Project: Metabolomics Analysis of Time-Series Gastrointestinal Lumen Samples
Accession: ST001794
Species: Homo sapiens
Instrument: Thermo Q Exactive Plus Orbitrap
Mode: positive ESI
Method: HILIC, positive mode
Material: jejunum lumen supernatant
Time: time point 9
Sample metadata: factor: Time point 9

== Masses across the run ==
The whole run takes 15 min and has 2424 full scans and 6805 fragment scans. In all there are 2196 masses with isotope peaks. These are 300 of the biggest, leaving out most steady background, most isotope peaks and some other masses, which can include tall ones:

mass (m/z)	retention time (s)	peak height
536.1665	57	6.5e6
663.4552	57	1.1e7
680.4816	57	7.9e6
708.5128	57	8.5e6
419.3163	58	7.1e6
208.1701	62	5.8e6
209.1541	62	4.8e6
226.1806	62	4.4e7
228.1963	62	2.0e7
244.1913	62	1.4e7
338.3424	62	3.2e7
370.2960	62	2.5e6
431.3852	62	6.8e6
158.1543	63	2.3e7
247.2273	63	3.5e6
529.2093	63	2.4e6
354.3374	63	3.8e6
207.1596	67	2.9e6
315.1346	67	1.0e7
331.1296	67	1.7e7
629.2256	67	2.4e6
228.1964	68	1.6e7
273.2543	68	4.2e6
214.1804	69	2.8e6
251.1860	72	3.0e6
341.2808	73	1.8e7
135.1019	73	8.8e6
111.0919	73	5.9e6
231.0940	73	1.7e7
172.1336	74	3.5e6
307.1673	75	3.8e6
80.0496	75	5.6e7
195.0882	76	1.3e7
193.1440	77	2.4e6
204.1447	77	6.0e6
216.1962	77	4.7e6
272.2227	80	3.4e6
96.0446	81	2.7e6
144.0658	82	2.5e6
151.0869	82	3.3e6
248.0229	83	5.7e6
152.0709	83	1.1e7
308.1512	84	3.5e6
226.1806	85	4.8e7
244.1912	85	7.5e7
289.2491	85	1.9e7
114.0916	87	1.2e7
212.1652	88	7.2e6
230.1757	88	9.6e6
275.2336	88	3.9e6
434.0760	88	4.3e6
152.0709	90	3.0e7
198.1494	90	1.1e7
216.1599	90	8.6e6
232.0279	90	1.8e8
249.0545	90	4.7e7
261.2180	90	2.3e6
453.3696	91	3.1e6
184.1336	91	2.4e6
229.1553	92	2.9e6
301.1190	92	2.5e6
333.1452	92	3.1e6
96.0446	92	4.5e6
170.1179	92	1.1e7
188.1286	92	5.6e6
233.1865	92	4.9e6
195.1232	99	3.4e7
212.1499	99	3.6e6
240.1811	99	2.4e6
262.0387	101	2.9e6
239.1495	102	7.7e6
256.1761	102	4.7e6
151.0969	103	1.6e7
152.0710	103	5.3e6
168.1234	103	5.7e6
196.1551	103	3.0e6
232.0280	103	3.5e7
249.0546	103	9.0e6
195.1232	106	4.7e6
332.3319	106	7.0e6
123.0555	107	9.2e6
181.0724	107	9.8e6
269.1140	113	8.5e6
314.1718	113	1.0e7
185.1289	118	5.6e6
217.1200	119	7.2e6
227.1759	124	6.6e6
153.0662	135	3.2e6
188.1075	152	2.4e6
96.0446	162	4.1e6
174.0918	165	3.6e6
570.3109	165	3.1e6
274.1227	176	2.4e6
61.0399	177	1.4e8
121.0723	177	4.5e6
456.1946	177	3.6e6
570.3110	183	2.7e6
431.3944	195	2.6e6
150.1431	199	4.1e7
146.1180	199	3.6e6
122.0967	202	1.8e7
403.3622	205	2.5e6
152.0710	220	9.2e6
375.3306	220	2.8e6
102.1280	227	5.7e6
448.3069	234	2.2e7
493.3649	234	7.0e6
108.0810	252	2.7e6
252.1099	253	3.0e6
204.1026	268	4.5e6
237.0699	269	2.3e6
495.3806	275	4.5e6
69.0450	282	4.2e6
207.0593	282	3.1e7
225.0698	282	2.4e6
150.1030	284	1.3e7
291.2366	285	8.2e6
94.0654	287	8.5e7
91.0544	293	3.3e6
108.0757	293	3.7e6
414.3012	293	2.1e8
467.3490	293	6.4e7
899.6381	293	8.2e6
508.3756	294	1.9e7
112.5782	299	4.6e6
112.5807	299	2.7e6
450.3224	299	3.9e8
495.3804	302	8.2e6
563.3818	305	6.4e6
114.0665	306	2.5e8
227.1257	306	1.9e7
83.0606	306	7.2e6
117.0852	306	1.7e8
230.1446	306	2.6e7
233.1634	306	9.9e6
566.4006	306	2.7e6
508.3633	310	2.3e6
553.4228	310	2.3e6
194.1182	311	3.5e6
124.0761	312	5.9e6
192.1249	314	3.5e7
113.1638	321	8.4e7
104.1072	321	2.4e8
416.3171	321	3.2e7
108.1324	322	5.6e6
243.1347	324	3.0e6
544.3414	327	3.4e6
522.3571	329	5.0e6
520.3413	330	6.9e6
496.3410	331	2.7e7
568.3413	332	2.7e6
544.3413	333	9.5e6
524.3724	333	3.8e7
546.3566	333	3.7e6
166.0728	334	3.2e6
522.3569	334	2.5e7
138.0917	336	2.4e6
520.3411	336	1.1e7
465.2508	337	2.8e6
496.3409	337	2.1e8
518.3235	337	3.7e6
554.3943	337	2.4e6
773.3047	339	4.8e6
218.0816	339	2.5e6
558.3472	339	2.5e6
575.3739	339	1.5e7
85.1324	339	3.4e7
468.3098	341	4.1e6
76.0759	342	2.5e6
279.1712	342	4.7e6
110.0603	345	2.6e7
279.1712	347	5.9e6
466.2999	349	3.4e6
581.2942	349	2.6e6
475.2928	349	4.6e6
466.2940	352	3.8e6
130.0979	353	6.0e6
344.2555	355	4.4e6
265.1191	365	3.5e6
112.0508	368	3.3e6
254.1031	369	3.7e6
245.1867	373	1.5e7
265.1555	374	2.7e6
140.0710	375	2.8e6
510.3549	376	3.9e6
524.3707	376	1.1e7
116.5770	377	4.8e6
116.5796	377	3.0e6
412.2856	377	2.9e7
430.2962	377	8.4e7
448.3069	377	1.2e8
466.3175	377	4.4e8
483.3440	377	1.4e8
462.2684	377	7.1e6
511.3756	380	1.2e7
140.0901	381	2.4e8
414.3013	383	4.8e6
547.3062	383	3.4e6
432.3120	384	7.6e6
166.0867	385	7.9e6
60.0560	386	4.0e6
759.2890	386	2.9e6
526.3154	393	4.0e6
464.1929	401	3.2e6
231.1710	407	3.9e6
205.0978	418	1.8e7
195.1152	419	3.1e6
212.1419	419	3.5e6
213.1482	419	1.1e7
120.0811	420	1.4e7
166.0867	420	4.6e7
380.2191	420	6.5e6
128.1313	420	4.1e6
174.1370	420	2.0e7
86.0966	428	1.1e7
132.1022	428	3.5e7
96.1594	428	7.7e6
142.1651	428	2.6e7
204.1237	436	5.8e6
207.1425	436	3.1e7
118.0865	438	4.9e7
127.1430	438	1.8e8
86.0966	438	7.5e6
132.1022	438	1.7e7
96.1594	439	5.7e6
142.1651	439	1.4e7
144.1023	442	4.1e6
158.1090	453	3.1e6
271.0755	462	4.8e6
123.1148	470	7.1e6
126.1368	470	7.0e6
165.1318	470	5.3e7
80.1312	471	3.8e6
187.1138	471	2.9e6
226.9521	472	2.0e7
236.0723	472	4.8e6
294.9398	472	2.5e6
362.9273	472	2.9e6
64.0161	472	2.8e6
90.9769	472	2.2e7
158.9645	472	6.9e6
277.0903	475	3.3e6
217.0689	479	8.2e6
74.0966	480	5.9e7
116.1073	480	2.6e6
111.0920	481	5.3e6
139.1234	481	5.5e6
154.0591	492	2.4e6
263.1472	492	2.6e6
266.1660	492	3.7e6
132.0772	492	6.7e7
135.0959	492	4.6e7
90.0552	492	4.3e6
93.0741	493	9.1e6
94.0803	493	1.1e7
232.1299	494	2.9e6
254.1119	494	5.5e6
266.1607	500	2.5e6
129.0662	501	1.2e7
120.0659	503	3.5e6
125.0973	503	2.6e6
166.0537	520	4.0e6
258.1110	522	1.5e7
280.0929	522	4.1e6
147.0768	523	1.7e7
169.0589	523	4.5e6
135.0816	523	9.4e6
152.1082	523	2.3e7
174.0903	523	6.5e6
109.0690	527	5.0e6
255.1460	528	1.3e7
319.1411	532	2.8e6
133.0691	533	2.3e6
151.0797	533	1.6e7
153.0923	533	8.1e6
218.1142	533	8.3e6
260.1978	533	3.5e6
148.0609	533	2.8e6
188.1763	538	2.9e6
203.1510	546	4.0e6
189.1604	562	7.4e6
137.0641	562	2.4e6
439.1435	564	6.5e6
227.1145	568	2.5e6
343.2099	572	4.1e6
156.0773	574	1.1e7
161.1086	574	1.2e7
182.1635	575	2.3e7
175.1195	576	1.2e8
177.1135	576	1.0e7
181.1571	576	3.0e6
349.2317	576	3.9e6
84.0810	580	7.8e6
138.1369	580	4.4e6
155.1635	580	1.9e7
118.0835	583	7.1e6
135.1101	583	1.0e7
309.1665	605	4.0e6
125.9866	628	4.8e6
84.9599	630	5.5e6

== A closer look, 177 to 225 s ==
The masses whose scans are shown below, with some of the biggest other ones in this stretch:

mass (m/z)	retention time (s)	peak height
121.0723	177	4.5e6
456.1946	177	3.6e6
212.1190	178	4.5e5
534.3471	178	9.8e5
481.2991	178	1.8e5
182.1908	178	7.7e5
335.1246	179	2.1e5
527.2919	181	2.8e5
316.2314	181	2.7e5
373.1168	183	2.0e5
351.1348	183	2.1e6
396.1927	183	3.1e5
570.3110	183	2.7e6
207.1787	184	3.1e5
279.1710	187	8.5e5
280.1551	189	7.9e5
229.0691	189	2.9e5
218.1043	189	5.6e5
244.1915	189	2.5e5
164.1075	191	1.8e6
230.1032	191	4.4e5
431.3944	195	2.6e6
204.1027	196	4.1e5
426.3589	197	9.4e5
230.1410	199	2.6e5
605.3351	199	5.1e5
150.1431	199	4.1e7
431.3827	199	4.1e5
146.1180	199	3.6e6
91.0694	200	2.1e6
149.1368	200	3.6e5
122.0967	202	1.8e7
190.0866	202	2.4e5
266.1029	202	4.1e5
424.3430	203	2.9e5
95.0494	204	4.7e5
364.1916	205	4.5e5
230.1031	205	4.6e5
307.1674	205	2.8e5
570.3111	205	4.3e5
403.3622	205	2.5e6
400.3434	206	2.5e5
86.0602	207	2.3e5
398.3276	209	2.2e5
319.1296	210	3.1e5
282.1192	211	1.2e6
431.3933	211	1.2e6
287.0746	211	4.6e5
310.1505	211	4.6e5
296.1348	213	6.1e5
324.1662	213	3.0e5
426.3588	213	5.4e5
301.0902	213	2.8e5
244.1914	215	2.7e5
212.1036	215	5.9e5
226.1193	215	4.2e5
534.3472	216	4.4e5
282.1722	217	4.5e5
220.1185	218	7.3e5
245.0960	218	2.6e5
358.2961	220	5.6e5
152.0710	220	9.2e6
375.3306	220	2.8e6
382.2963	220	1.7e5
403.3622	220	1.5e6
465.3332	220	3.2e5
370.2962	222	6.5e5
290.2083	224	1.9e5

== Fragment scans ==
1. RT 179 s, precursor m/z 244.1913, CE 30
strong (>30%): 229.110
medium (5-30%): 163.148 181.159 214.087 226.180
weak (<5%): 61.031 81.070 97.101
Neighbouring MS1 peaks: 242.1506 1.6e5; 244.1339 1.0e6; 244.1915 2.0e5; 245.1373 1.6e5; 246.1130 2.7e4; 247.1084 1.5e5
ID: Best ion formula, uncertain: C13H26NO3+. The spectrum may be mixed.

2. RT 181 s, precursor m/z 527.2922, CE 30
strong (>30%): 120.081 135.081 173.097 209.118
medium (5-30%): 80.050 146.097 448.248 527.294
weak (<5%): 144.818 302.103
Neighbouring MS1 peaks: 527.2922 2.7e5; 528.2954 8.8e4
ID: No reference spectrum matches. Formula candidates: C33H39N2O4+ 0.79. Top candidate: [M+H]+ of C33H38N2O4. Under C33H39N2O4+: assigned ions: 448.248 C28H34NO4+, 209.118 C12H17O3+, 173.097 C12H13O+, 146.097 C10H12N+, 135.081 C9H11O+, 120.081 C8H10N+, 80.050 C5H6N+.

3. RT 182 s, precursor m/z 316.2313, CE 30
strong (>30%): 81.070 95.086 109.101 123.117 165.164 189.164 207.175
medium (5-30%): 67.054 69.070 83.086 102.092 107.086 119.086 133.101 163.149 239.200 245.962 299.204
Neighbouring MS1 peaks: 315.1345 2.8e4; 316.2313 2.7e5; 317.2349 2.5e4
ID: Ion C17H34NO2S+; neutral C17H33NO2S, RDBE 2; structure open.
Fragment ions:
67.054: C5H7+
69.070: C5H9+
81.070: C6H9+
83.086: C6H11+
95.086: C7H11+
102.092: C5H12NO+
107.086: C8H11+
109.101: C8H13+
119.086: C9H11+
123.117: C9H15+
133.101: C10H13+
163.149: C12H19+
165.164: C12H21+
189.164: C14H21+
207.175: C14H23O+
299.204: C17H31O2S+

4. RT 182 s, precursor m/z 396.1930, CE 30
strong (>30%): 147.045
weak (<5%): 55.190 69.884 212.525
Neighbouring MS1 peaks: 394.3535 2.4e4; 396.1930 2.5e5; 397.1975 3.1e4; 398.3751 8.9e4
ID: The ion is C22H26N3O4+. A better scan would help confirm this. Confidence 0.97.
Fragment ions:
147.045: C9H7O2+

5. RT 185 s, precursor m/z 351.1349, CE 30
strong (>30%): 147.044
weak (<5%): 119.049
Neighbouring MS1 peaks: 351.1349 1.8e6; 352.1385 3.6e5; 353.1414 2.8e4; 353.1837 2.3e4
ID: Likely formula C20H18N2O4 ([M+H]+, ion C20H19N2O4+). Confidence 1.00.
Fragment ions:
147.044: C9H7O2+
Candidates for C20H18N2O4 [M+H]+, with the chance of each:
38% O=C(C=Cc1ccc(O)cc1)NC(Cc1c[nH]c2ccccc12)C(=O)O
62% something else

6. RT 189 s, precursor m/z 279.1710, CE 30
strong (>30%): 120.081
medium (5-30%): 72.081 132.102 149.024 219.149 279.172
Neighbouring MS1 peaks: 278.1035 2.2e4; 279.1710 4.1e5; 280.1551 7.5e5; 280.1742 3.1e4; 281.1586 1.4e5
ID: Likely formula C15H22N2O3 ([M+H]+, ion C15H23N2O3+). Confidence 0.83.
Fragment ions:
72.081: C4H10N+
120.081: C8H10N+
132.102: C6H14NO2+
149.024: C8H5O3+
219.149: C13H19N2O+
279.172: C15H23N2O3+ (precursor)

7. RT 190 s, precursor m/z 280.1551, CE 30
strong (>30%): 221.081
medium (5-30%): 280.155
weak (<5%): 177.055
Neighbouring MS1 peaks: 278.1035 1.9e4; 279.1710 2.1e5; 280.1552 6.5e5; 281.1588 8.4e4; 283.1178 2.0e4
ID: Likely formula C15H22NO4 ([M]+, ion C15H22NO4+). Confidence 0.98. Likely class: Cinnamic acids and derivatives.
Fragment ions:
177.055: C10H9O3+
221.081: C12H13O4+
280.155: C15H22NO4+ (precursor)
Candidates for C15H22NO4 [M]+, with the chance of each:
46% Feruloylcholine, COc1cc(C=CC(=O)OCC[N+](C)(C)C)ccc1O
54% something else

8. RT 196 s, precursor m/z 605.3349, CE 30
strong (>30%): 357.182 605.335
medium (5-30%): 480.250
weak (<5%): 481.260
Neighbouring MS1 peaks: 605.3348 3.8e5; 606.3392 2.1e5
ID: Likely formula C34H44N4O6 ([M+H]+, ion C34H45N4O6+). Confidence 0.79. Likely class: Tetrapyrroles and derivatives.
Fragment ions:
357.182: C20H25N2O4+
480.250: C27H34N3O5+
605.335: C34H45N4O6+ (precursor)

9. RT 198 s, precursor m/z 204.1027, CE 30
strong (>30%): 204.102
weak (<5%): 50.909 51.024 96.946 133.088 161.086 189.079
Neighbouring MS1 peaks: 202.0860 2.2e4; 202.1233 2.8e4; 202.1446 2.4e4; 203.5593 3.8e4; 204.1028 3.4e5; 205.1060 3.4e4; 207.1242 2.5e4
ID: The ion is C12H14NO2+. Confidence 1.00.
Fragment ions:
51.024: C4H3+
189.079: C11H11NO2+•
204.102: C12H14NO2+ (precursor)

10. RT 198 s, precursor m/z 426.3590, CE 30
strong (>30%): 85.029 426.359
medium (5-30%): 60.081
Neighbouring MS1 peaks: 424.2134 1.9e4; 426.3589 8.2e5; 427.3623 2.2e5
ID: Level 3: CAR 18:1 | C25H47NO4 | [M+H]+.
Fragment ions:
60.081: C3H10N+
85.029: C4H5O2+
426.359: C25H48NO4+ (precursor)

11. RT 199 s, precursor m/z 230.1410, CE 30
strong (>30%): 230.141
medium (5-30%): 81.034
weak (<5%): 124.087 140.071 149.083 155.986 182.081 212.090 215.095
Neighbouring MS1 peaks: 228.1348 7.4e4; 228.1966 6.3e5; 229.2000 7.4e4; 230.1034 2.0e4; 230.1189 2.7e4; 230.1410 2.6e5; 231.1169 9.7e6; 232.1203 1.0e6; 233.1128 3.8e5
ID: Best ion formula, uncertain: C12H16N5+. A better scan would help confirm this.

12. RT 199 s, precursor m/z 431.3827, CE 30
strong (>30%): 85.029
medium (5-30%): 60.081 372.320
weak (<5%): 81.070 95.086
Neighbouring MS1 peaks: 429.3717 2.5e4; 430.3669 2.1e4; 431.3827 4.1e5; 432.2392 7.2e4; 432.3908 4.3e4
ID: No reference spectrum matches. No formula scored well. Small ions: 85.029 C4H5O2+, 60.081 C3H10N+. Possible markers: 85.029 (the acylcarnitine marker).

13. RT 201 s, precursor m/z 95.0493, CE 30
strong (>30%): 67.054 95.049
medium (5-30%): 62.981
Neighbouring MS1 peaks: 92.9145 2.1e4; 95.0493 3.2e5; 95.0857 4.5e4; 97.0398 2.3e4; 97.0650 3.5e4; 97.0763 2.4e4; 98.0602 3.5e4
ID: The ion is C6H7O+. A better scan would help confirm this. Confidence 0.95.
Fragment ions:
67.054: C5H7+
95.049: C6H7O+ (precursor)

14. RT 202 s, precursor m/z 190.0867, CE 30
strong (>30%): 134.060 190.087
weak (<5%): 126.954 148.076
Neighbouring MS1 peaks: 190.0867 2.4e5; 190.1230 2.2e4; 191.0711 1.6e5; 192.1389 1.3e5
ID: The ion is C11H12NO2+. Possibly formed in the source. Confidence 0.95.
Fragment ions:
134.060: C8H8NO+
148.076: C9H10NO+
190.087: C11H12NO2+ (precursor)

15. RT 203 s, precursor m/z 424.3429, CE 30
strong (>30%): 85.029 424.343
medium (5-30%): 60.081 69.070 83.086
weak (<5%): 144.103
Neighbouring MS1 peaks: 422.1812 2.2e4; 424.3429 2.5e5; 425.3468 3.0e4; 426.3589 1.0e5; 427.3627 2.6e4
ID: The ion is C25H46NO4+. Confidence 1.00. Likely class: Fatty Acyls.
Fragment ions:
60.081: C3H10N+
69.070: C5H9+
83.086: C6H11+
85.029: C4H5O2+
424.343: C25H46NO4+ (precursor)

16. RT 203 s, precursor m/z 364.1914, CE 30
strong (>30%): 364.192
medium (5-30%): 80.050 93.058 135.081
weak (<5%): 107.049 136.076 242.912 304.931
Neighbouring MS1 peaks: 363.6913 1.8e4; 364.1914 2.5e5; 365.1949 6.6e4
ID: Likely formula C23H26NO3 ([M]+, ion C23H26NO3+). Confidence 0.91.
Fragment ions:
80.050: C5H6N+
93.058: C6H7N+•
107.049: C7H7O+
135.081: C9H11O+
136.076: C8H10NO+
364.192: C23H26NO3+ (precursor)
Candidates for C23H26NO3 [M]+, with the chance of each:
21% CC(C)(c1ccc(O)cc1)c1ccc(OCC(O)C[n+]2ccccc2)cc1 (in silico)
79% something else

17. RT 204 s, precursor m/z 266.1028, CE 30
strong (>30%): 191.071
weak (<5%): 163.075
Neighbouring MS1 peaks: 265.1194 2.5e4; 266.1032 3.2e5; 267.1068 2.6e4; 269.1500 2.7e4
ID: Best ion formula, uncertain: C13H16NO5+. Confidence 0.76.
Fragment ions:
163.075: C10H11O2+
191.071: C11H11O3+

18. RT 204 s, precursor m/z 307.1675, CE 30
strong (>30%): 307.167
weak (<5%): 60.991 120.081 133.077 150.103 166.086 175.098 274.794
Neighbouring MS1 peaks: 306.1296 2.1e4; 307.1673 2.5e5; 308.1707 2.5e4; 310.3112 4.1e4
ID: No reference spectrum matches. Formula candidates: C17H19N6+ 0.81. Top candidate: [M+H]+ of C17H18N6. Under C17H19N6+: peaks explained: 175.098 C9H11N4+, 150.103 C8H12N3+, 133.077 C8H9N2+, 120.081 C8H10N+.

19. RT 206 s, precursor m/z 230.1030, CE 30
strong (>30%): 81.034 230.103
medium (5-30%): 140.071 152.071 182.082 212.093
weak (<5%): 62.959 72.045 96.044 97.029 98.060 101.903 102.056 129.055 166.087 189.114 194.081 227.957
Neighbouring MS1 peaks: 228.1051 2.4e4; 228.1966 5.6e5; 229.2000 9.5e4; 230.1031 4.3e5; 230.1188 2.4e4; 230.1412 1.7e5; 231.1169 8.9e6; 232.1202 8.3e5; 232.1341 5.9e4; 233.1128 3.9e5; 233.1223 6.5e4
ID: Best ion formula, uncertain: C10H16NO5+. Confidence 0.70.
Fragment ions:
72.045: C3H6NO+
81.034: C5H5O+
96.044: C5H6NO+
97.029: C5H5O2+
98.060: C5H8NO+
102.056: C4H8NO2+
129.055: C6H9O3+
140.071: C7H10NO2+
152.071: C8H10NO2+
166.087: C9H12NO2+
182.082: C9H12NO3+
194.081: C10H12NO3+
212.093: C10H14NO4+
230.103: C10H16NO5+ (precursor)
Candidates for C10H17NO6 [M+H-H2O]+, with the chance of each:
10% C=CC(=O)N(C)C1C(O)OC(CO)C(O)C1O
5% CC(=O)N(C(C)=O)C1COC(CO)C(O)C1O (in silico)
85% something else

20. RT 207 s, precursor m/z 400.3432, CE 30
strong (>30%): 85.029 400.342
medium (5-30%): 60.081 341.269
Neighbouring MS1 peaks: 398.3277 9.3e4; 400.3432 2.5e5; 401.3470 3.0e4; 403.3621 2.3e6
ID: acylcarnitine; CAR 16:0; C23H45NO4; [M+H]+.
Fragment ions:
60.081: C3H10N+
85.029: C4H5O2+
341.269: C20H37O4+
400.342: C23H46NO4+ (precursor)

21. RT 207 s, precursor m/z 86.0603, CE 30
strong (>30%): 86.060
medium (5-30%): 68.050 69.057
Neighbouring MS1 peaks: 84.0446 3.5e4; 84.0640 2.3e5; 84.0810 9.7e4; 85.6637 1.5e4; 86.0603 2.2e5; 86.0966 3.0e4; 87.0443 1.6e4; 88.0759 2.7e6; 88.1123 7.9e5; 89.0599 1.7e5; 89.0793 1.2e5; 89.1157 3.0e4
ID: Likely formula C4H7NO ([M+H]+, ion C4H8NO+). A better scan would help confirm this. Confidence 0.84.
Fragment ions:
68.050: C4H6N+
86.060: C4H8NO+ (precursor)
Candidates for C4H7NO [M+H]+, with the chance of each:
10% cyclopropanecarboxamide, NC(=O)C1CC1
90% something else

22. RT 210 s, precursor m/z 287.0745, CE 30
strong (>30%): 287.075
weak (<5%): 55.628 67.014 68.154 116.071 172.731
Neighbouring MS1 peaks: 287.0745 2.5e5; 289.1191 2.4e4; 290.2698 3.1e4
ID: The ion is C10H16NaO8+. This ion alone may not settle the call.

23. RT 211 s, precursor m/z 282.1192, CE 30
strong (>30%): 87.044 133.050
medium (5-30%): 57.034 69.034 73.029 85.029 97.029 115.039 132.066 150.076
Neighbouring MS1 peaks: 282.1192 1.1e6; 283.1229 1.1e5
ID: The ion is C10H20NO8+. Confidence 1.00.
Fragment ions:
57.034: C3H5O+
69.034: C4H5O+
73.029: C3H5O2+
85.029: C4H5O2+
87.044: C4H7O2+
97.029: C5H5O2+
115.039: C5H7O3+
133.050: C5H9O4+
150.076: C5H12NO4+

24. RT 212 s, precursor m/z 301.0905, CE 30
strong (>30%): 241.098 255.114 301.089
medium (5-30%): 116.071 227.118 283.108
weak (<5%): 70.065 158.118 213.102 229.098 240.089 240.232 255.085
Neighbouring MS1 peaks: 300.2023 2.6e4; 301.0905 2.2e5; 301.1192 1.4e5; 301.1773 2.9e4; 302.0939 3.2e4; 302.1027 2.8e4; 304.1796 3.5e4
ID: The ion is C11H18NaO8+. This ion alone may not settle the call. Much of the strong signal is not assigned to this ion.

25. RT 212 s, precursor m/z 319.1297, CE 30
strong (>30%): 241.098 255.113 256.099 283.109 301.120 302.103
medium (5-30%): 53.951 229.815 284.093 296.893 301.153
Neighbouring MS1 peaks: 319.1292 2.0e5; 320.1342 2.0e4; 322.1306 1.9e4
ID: Likely formula C16H18N2O5 ([M+H]+, ion C16H19N2O5+). Confidence 0.93.
Fragment ions:
241.098: C14H13N2O2+
255.113: C15H15N2O2+
283.109: C16H15N2O3+
284.093: C16H14NO4+
302.103: C16H16NO5+
Candidates for C16H18N2O5 [M+H]+, with the chance of each:
19% C=CC1=C(C)C(=O)NC1(O)C=C1NC(=O)C(CCC(=O)O)=C1C
11% C=CC1=C(C)C(O)(C=C2NC(=O)C(CCC(=O)O)=C2C)NC1=O
6% C=CC1=C(C)C(=O)NC1=CC1(O)NC(=O)C(CCC(=O)O)=C1C
64% something else

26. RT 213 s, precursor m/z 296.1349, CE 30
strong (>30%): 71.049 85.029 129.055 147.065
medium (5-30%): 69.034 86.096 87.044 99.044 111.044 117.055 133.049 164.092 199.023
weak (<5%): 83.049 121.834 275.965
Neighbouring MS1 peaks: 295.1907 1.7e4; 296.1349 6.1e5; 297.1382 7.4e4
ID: The ion is C11H22NO8+. Confidence 1.00.
Fragment ions:
69.034: C4H5O+
71.049: C4H7O+
83.049: C5H7O+
85.029: C4H5O2+
87.044: C4H7O2+
99.044: C5H7O2+
111.044: C6H7O2+
117.055: C5H9O3+
129.055: C6H9O3+
133.049: C5H9O4+
147.065: C6H11O4+
164.092: C6H14NO4+

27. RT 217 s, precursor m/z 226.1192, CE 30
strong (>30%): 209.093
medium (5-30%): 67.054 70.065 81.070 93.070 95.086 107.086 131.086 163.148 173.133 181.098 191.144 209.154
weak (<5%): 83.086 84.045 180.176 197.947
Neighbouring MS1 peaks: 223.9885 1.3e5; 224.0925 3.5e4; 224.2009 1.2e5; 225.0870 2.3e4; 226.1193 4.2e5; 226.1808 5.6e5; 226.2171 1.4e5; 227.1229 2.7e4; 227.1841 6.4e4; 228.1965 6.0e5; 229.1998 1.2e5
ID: Likely formula C10H15N3O3 ([M+H]+, ion C10H16N3O3+). Confidence 0.87. The spectrum may be mixed.
Fragment ions:
67.054: C5H7+
70.065: C4H8N+
81.070: C6H9+
83.086: C6H11+
84.045: C4H6NO+
93.070: C7H9+
95.086: C7H11+
107.086: C8H11+
181.098: C9H13N2O2+
209.093: C10H13N2O3+
Candidates for C10H15N3O3 [M+H]+, with the chance of each:
9% 5-oxo-N-(pyrrolidine-2-carbonyl)pyrrolidine-2-carboxamide, O=C1CCC(C(=O)NC(=O)C2CCCN2)N1
5% NC(=O)C1CCCN1C(=O)C1CCC(=O)N1
4% NC(=O)CCC1NC(=O)C2CCCN2C1=O (in silico)
82% something else

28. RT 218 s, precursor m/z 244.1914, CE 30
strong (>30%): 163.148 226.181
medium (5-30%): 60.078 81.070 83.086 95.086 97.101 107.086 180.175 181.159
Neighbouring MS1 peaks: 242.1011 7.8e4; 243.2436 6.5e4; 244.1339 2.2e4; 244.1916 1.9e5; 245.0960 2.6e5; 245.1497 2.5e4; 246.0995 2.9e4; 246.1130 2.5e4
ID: Likely formula C13H25NO3 ([M+H]+, ion C13H26NO3+). Confidence 0.96. Likely class: Fatty Acyls.
Fragment ions:
81.070: C6H9+
83.086: C6H11+
95.086: C7H11+
97.101: C7H13+
107.086: C8H11+
163.148: C12H19+
180.175: C12H22N+
181.159: C12H21O+
226.181: C13H24NO2+
Candidates for C13H25NO3 [M+H]+, with the chance of each:
16% 12-formamidododecanoic acid, O=CNCCCCCCCCCCCC(=O)O
9% N-Undecanoylglycine, CCCCCCCCCCC(=O)NCC(=O)O
3% 13-amino-13-oxotridecanoic acid, NC(=O)CCCCCCCCCCCC(=O)O (in silico)
72% something else

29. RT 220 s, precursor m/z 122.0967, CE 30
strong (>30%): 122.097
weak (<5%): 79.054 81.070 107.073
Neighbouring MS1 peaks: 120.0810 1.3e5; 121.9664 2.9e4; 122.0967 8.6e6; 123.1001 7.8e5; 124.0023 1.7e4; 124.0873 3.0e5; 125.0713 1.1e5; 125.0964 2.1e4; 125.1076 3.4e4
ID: The ion is C8H12N+. Confidence 1.00. Likely class: Pyridines and derivatives.
Fragment ions:
79.054: C6H7+
81.070: C6H9+
107.073: C7H9N+•
122.097: C8H12N+ (precursor)

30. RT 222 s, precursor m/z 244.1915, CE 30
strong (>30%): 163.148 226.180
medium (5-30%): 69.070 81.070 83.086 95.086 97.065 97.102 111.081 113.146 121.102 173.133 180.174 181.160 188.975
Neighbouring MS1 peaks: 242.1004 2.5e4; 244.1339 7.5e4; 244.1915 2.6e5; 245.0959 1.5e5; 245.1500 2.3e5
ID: Likely formula C13H25NO3 ([M+H]+, ion C13H26NO3+). Confidence 0.95. Likely class: Fatty Acyls.
Fragment ions:
69.070: C5H9+
81.070: C6H9+
83.086: C6H11+
95.086: C7H11+
97.065: C6H9O+
97.102: C7H13+
111.081: C7H11O+
121.102: C9H13+
163.148: C12H19+
173.133: C13H17+
180.174: C12H22N+
181.160: C12H21O+
226.180: C13H24NO2+
Candidates for C13H25NO3 [M+H]+, with the chance of each:
16% 12-formamidododecanoic acid, O=CNCCCCCCCCCCCC(=O)O
9% N-Undecanoylglycine, CCCCCCCCCCC(=O)NCC(=O)O
3% 13-amino-13-oxotridecanoic acid, NC(=O)CCCCCCCCCCCC(=O)O (in silico)
72% something else

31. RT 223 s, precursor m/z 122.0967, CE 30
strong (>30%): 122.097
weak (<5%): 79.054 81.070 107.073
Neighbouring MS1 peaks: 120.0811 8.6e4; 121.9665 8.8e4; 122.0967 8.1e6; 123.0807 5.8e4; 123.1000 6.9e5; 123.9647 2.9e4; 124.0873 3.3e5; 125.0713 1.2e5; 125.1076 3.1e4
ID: The ion is C8H12N+. Confidence 1.00.
Fragment ions:
79.054: C6H7+
81.070: C6H9+
107.073: C7H9N+•
122.097: C8H12N+ (precursor)

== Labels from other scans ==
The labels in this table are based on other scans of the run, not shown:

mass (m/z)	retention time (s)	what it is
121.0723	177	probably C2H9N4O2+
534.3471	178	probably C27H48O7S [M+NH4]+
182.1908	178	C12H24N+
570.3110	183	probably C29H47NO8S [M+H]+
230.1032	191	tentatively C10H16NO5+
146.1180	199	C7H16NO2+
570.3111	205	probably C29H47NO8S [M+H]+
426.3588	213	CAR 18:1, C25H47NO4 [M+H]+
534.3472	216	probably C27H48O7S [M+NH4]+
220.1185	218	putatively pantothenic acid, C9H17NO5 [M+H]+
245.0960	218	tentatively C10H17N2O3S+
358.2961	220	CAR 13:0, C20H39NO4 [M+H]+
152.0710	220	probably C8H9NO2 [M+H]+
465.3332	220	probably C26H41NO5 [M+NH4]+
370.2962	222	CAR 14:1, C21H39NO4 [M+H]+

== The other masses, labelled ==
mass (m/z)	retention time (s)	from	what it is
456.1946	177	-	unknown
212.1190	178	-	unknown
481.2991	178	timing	probably [M+H-2H2O]+ of the molecule that gives 534.3471 (C27H48O7S)
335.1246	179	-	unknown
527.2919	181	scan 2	unknown
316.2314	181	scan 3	C17H34NO2S+
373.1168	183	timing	probably [M+Na]+ of the molecule that gives 351.1348 (C20H18N2O4)
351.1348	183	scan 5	probably C20H18N2O4 [M+H]+
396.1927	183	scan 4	probably C22H26N3O4+
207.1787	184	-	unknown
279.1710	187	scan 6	probably C15H22N2O3 [M+H]+
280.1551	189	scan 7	probably C15H22NO4 [M]+
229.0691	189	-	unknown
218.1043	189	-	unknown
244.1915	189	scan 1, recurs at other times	tentatively C13H26NO3+ (the spectrum may be mixed) (perhaps background, or a peak's tail)
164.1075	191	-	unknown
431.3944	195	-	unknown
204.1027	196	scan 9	C12H14NO2+
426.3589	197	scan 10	CAR 18:1, C25H47NO4 [M+H]+
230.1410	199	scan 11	tentatively C12H16N5+
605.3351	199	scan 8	probably C34H44N4O6 [M+H]+
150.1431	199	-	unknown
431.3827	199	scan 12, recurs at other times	unknown (perhaps background, or a peak's tail)
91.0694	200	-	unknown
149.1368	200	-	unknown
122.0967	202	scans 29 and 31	C8H12N+
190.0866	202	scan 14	C11H12NO2+
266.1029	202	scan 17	tentatively C13H16NO5+
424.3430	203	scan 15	C25H46NO4+
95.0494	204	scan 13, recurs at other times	probably C6H7O+ (perhaps background, or a peak's tail)
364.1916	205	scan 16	probably C23H26NO3 [M]+
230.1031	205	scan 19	tentatively C10H16NO5+
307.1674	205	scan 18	unknown
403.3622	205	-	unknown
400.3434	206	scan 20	CAR 16:0, C23H45NO4 [M+H]+
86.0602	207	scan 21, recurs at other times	probably C4H7NO [M+H]+ (perhaps background, or a peak's tail)
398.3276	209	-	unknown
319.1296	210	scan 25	probably C16H18N2O5 [M+H]+
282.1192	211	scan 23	C10H20NO8+
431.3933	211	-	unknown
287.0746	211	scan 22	probably C10H16NaO8+
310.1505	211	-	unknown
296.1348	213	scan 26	C11H22NO8+
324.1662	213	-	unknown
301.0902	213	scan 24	probably C11H18NaO8+ (the spectrum may be mixed)
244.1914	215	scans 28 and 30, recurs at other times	probably C13H25NO3 [M+H]+ (perhaps background, or a peak's tail)
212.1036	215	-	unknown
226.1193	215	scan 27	probably C10H15N3O3 [M+H]+ (the spectrum may be mixed)
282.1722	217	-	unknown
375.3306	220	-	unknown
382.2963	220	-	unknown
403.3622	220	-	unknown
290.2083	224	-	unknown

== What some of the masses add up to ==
- At 178 s, 2 masses probably come from one molecule, C27H48O7S: 534.3471 [M+NH4]+ and 481.2991 [M+H-2H2O]+.
- At 183 s, 2 masses probably come from one molecule, C20H18N2O4: 351.1348 [M+H]+ and 373.1168 [M+Na]+.